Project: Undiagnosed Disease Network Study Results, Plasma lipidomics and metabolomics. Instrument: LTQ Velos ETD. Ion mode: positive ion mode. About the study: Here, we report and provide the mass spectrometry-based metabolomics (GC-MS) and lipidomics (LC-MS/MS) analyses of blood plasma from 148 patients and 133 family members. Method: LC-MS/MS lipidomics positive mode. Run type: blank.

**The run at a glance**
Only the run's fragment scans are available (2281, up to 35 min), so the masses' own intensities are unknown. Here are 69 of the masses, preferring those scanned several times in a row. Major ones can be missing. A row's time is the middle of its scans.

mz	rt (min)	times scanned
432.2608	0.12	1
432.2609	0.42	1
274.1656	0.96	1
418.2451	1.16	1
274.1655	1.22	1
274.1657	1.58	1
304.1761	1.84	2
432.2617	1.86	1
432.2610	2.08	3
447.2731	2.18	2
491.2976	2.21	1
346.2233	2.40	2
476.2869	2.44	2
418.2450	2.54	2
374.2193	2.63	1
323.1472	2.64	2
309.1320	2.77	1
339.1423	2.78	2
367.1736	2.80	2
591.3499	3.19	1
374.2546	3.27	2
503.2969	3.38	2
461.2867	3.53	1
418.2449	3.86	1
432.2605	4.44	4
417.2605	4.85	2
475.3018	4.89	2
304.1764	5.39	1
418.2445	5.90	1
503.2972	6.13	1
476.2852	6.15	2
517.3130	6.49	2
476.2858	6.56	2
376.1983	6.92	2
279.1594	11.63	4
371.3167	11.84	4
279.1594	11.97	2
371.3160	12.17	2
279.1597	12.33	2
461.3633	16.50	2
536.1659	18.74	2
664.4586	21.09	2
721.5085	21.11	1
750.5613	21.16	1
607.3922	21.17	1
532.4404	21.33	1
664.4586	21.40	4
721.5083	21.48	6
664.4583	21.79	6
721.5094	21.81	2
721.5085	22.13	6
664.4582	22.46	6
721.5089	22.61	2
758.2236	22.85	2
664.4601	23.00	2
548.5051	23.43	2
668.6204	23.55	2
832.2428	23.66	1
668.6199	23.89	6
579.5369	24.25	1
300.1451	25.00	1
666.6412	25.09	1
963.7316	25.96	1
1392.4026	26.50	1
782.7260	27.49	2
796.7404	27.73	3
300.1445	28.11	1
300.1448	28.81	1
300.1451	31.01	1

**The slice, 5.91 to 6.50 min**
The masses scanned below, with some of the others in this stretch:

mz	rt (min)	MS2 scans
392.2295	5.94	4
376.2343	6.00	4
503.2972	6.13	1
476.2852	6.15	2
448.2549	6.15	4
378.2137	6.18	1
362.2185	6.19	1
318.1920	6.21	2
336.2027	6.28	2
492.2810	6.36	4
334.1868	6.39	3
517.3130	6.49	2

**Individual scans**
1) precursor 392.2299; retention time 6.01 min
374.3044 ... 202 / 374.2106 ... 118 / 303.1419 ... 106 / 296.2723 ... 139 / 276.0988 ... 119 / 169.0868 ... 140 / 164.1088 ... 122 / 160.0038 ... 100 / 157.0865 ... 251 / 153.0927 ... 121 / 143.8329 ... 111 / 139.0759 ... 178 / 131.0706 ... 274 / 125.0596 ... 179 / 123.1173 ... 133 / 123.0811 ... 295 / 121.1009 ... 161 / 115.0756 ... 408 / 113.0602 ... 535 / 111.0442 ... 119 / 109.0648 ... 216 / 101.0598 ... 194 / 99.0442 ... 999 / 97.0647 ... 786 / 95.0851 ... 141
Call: Ion formula probably C18H34NO8+.
Peak formulas, by exact mass: 95.0851: C7H11+; 97.0647: C6H9O+; 99.0442: C5H7O2+; 101.0598: C5H9O2+; 109.0648: C7H9O+; 111.0442: C6H7O2+; 113.0602: C6H9O2+; 115.0756: C6H11O2+; 121.1009: C9H13+; 123.0811: C8H11O+; 123.1173: C9H15+; 125.0596: C7H9O2+; 131.0706: C6H11O3+; 139.0759: C8H11O2+; 157.0865: C8H13O3+; 169.0868: C9H13O3+

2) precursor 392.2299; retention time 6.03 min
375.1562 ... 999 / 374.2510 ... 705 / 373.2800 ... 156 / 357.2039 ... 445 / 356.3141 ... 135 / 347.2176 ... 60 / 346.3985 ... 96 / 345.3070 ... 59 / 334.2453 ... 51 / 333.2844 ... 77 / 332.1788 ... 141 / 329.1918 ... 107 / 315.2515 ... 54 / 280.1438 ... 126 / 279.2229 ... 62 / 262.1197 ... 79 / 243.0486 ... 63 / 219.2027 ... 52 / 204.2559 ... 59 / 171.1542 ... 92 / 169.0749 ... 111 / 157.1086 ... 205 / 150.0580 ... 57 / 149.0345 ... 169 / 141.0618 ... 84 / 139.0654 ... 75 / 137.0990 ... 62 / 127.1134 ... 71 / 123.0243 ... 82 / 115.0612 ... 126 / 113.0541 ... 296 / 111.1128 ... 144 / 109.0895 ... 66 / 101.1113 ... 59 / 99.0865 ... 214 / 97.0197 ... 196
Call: Small ions: 157.1086 C6H13N4O+, 149.0345 C7H5N2O2+.

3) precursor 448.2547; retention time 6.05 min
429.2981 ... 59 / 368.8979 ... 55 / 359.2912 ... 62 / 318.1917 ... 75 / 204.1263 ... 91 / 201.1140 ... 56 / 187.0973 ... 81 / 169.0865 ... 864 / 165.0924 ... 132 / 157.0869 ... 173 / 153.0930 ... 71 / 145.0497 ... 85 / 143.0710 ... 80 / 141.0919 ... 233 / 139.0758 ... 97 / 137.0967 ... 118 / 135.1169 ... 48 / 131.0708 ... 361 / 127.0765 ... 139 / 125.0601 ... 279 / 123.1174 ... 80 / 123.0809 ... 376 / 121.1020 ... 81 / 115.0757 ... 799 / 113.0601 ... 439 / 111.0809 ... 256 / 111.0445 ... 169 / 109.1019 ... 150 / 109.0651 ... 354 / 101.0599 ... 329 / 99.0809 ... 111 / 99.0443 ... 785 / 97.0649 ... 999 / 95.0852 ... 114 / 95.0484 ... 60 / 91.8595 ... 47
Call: Ion formula probably C21H38NO9+.
Peak formulas, by exact mass: 95.0484: C6H7O+; 95.0852: C7H11+; 97.0649: C6H9O+; 99.0443: C5H7O2+; 99.0809: C6H11O+; 101.0599: C5H9O2+; 109.0651: C7H9O+; 109.1019: C8H13+; 111.0445: C6H7O2+; 111.0809: C7H11O+; 113.0601: C6H9O2+; 115.0757: C6H11O2+; 121.1020: C9H13+; 123.0809: C8H11O+; 123.1174: C9H15+; 125.0601: C7H9O2+; 127.0765: C7H11O2+; 131.0708: C6H11O3+; 135.1169: C10H15+; 137.0967: C9H13O+; 139.0758: C8H11O2+; 141.0919: C8H13O2+; 143.0710: C7H11O3+; 145.0497: C6H9O4+; 157.0869: C8H13O3+; 169.0865: C9H13O3+; 187.0973: C9H15O4+; 318.1917: C15H28NO6+

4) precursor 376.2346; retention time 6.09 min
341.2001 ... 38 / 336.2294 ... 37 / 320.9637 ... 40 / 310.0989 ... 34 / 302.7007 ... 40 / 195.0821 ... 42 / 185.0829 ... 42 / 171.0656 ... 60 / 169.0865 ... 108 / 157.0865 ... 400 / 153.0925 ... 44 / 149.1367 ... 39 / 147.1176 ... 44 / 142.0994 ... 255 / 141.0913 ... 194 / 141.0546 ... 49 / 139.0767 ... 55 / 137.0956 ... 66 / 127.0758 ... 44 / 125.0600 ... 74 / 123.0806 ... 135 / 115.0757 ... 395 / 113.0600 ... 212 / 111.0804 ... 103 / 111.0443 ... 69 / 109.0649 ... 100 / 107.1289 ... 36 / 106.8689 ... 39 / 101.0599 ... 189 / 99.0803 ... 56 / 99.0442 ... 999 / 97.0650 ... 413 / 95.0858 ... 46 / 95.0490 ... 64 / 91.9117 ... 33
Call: Ion formula probably C18H34NO7+. A better scan would help confirm this.
Peak formulas, by exact mass: 95.0490: C6H7O+; 95.0858: C7H11+; 97.0650: C6H9O+; 99.0442: C5H7O2+; 99.0803: C6H11O+; 101.0599: C5H9O2+; 109.0649: C7H9O+; 111.0443: C6H7O2+; 111.0804: C7H11O+; 113.0600: C6H9O2+; 115.0757: C6H11O2+; 123.0806: C8H11O+; 125.0600: C7H9O2+; 127.0758: C7H11O2+; 137.0956: C9H13O+; 141.0546: C7H9O3+; 141.0913: C8H13O2+; 147.1176: C11H15+; 157.0865: C8H13O3+; 169.0865: C9H13O3+; 171.0656: C8H11O4+

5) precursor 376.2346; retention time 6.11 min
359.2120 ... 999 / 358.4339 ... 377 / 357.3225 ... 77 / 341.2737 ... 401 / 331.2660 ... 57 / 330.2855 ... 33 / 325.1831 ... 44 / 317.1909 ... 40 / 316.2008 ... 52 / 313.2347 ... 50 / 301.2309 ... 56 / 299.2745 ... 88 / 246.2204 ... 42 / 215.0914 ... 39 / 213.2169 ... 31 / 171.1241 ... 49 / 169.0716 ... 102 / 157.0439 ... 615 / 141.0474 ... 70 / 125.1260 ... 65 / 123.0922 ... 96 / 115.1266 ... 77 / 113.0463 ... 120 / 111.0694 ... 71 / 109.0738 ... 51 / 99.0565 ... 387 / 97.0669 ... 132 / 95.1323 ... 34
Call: Ion formula probably C18H34NO7+. A better scan would help confirm this. Much of the strong signal is not assigned to this ion.

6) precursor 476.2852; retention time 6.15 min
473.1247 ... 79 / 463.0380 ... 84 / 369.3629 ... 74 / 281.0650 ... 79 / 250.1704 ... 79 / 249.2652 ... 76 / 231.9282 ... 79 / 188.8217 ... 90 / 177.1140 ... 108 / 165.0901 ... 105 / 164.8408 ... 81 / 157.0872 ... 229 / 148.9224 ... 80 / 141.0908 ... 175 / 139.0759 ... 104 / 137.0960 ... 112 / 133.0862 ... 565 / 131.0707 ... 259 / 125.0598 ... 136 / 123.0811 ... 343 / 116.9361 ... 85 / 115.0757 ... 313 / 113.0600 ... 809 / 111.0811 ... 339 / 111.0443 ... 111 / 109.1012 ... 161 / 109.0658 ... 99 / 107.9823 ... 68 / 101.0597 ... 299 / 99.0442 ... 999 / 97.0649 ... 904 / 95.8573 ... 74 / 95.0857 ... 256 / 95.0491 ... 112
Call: Ion formula probably C23H42NO9+. A better scan would help confirm this.
Peak formulas, by exact mass: 95.0491: C6H7O+; 95.0857: C7H11+; 97.0649: C6H9O+; 99.0442: C5H7O2+; 101.0597: C5H9O2+; 109.0658: C7H9O+; 109.1012: C8H13+; 111.0443: C6H7O2+; 111.0811: C7H11O+; 113.0600: C6H9O2+; 115.0757: C6H11O2+; 123.0811: C8H11O+; 125.0598: C7H9O2+; 131.0707: C6H11O3+; 133.0862: C6H13O3+; 137.0960: C9H13O+; 139.0759: C8H11O2+; 141.0908: C8H13O2+; 157.0872: C8H13O3+

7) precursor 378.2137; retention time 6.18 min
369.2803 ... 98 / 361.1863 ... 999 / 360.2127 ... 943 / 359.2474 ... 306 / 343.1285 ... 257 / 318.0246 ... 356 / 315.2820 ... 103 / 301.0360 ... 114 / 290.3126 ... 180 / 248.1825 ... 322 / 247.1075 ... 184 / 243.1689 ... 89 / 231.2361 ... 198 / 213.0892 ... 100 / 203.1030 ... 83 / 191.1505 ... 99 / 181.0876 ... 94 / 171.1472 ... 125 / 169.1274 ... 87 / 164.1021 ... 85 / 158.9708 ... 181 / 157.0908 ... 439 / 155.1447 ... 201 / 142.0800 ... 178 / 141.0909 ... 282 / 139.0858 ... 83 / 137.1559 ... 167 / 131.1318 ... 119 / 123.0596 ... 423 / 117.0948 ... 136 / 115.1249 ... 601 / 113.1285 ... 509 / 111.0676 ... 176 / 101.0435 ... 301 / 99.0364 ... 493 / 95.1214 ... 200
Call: Losses from the precursor: NH3 to 361.1863. Small ions: 141.0909 C8H13O2+.

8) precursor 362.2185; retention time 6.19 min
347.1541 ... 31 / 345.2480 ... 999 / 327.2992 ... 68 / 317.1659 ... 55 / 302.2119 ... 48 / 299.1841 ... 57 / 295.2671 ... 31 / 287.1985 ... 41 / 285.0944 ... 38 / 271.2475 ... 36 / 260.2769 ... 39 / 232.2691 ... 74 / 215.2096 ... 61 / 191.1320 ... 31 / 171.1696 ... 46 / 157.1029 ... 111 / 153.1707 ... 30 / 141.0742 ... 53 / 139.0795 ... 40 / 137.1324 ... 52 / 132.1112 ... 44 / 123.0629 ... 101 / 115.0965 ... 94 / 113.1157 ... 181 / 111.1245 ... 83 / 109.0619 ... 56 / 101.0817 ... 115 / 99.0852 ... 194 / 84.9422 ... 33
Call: The ion is C17H32NO7+. A better scan would help confirm this. Much of the strong signal is not assigned to this ion.

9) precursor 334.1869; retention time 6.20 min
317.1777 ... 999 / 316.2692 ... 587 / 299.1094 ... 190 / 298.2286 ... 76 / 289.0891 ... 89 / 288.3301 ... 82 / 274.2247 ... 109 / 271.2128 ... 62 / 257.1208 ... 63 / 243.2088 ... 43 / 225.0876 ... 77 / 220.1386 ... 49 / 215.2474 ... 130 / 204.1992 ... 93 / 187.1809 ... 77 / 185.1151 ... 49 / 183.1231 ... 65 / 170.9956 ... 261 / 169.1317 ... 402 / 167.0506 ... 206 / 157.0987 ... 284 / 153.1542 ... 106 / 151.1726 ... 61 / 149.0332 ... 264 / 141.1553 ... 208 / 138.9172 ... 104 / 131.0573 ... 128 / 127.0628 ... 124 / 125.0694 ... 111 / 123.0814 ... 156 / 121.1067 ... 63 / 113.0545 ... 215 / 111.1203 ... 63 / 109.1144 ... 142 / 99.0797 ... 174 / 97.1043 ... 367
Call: The ion is C15H28NO7+. A better scan would help confirm this. Much of the strong signal is not assigned to this ion.

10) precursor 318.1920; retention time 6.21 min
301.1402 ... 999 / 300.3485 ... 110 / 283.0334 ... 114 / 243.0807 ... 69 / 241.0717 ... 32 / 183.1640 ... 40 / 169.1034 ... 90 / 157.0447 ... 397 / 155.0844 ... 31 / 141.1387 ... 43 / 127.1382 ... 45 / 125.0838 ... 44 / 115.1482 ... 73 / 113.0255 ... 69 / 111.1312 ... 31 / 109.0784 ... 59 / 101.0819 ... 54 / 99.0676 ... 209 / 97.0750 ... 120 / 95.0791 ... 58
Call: The ion is C15H28NO6+. A better scan would help confirm this. Much of the strong signal is not assigned to this ion.

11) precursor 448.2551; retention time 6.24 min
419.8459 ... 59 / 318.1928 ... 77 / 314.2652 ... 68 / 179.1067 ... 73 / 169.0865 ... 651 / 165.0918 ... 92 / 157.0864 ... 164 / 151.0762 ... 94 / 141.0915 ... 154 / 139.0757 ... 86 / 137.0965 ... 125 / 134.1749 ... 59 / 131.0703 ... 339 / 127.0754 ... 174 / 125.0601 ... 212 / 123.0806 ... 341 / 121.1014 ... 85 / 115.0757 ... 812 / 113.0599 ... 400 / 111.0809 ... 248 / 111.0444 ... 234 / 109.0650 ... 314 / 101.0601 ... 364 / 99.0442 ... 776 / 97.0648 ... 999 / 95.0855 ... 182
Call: Ion formula probably C21H38NO9+.
Peak formulas, by exact mass: 95.0855: C7H11+; 97.0648: C6H9O+; 99.0442: C5H7O2+; 101.0601: C5H9O2+; 109.0650: C7H9O+; 111.0444: C6H7O2+; 111.0809: C7H11O+; 113.0599: C6H9O2+; 115.0757: C6H11O2+; 121.1014: C9H13+; 123.0806: C8H11O+; 125.0601: C7H9O2+; 127.0754: C7H11O2+; 131.0703: C6H11O3+; 137.0965: C9H13O+; 139.0757: C8H11O2+; 141.0915: C8H13O2+; 151.0762: C9H11O2+; 157.0864: C8H13O3+; 165.0918: C10H13O2+; 169.0865: C9H13O3+; 179.1067: C11H15O2+; 318.1928: C15H28NO6+

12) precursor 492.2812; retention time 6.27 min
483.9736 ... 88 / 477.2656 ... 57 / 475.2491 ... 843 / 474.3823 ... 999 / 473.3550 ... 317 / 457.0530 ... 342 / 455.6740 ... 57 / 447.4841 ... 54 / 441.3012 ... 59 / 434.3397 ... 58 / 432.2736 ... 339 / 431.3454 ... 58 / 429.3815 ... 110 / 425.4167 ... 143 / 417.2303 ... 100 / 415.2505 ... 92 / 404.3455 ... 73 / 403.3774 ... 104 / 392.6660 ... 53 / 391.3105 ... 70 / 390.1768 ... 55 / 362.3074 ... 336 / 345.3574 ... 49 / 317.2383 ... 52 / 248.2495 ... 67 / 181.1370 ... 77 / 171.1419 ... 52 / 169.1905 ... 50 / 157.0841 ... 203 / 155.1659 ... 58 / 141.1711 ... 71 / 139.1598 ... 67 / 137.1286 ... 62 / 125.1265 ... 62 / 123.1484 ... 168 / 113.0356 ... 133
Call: The ion is C23H42NO10+. A better scan would help confirm this.

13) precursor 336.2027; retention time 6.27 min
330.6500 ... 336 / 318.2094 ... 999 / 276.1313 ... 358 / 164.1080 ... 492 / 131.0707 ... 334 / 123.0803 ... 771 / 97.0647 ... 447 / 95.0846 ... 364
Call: The ion is C15H30NO7+. This ion alone may not settle the call.

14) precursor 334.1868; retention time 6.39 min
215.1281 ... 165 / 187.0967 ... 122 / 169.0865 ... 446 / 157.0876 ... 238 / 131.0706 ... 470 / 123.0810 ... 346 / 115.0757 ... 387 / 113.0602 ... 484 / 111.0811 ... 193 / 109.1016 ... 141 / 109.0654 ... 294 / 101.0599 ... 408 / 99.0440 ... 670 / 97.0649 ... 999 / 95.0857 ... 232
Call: The ion is C15H28NO7+. A better scan would help confirm this.
Peak formulas, by exact mass: 95.0857: C7H11+; 97.0649: C6H9O+; 99.0440: C5H7O2+; 101.0599: C5H9O2+; 109.0654: C7H9O+; 109.1016: C8H13+; 111.0811: C7H11O+; 113.0602: C6H9O2+; 115.0757: C6H11O2+; 123.0810: C8H11O+; 131.0706: C6H11O3+; 169.0865: C9H13O3+; 187.0967: C9H15O4+; 215.1281: C11H19O4+

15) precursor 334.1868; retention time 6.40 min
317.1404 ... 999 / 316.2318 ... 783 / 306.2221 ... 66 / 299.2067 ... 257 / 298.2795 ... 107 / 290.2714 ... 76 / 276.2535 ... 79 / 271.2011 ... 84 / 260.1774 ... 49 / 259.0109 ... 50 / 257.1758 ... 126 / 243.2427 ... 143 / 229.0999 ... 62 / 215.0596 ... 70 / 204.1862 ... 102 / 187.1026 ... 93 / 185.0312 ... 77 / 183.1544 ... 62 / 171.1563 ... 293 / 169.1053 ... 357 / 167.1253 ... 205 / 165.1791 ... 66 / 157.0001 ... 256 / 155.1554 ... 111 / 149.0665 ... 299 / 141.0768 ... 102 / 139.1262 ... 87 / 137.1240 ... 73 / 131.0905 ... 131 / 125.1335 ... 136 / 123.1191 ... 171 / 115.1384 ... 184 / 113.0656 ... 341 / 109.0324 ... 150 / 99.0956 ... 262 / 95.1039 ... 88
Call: The ion is C15H28NO7+. A better scan would help confirm this. Much of the strong signal is not assigned to this ion.

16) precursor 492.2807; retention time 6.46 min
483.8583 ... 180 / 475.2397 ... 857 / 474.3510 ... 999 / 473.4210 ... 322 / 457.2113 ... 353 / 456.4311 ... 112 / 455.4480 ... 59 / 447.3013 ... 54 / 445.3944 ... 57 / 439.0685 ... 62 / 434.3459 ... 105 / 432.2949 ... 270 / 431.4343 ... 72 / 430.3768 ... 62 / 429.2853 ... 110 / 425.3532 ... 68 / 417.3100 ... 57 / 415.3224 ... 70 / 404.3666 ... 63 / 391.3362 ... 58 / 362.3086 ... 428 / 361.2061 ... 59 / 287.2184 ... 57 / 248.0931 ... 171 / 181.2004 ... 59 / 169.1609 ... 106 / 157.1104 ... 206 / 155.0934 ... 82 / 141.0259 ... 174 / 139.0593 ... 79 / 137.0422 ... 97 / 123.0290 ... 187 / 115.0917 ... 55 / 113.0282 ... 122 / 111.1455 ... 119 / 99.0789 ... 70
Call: The ion is C23H42NO10+. A better scan would help confirm this.

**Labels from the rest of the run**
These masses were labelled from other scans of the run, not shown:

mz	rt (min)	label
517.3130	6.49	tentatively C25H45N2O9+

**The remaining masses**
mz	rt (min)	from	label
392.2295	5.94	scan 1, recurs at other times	tentatively C18H34NO8+ (perhaps background, or a peak's tail)
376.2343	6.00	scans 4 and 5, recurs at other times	tentatively C18H34NO7+ (perhaps background, or a peak's tail)
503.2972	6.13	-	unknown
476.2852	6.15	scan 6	tentatively C23H42NO9+
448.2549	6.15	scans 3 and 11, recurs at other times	tentatively C21H38NO9+ (perhaps background, or a peak's tail)
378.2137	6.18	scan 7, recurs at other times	unknown (perhaps background, or a peak's tail)
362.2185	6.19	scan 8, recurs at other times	probably C17H32NO7+ (the spectrum may be mixed) (perhaps background, or a peak's tail)
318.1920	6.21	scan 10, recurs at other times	probably C15H28NO6+ (the spectrum may be mixed) (perhaps background, or a peak's tail)
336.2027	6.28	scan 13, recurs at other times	probably C15H30NO7+ (perhaps background, or a peak's tail)
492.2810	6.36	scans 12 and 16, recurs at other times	probably C23H42NO10+ (perhaps background, or a peak's tail)
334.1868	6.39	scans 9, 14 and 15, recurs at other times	probably C15H28NO7+ (the spectrum may be mixed) (perhaps background, or a peak's tail)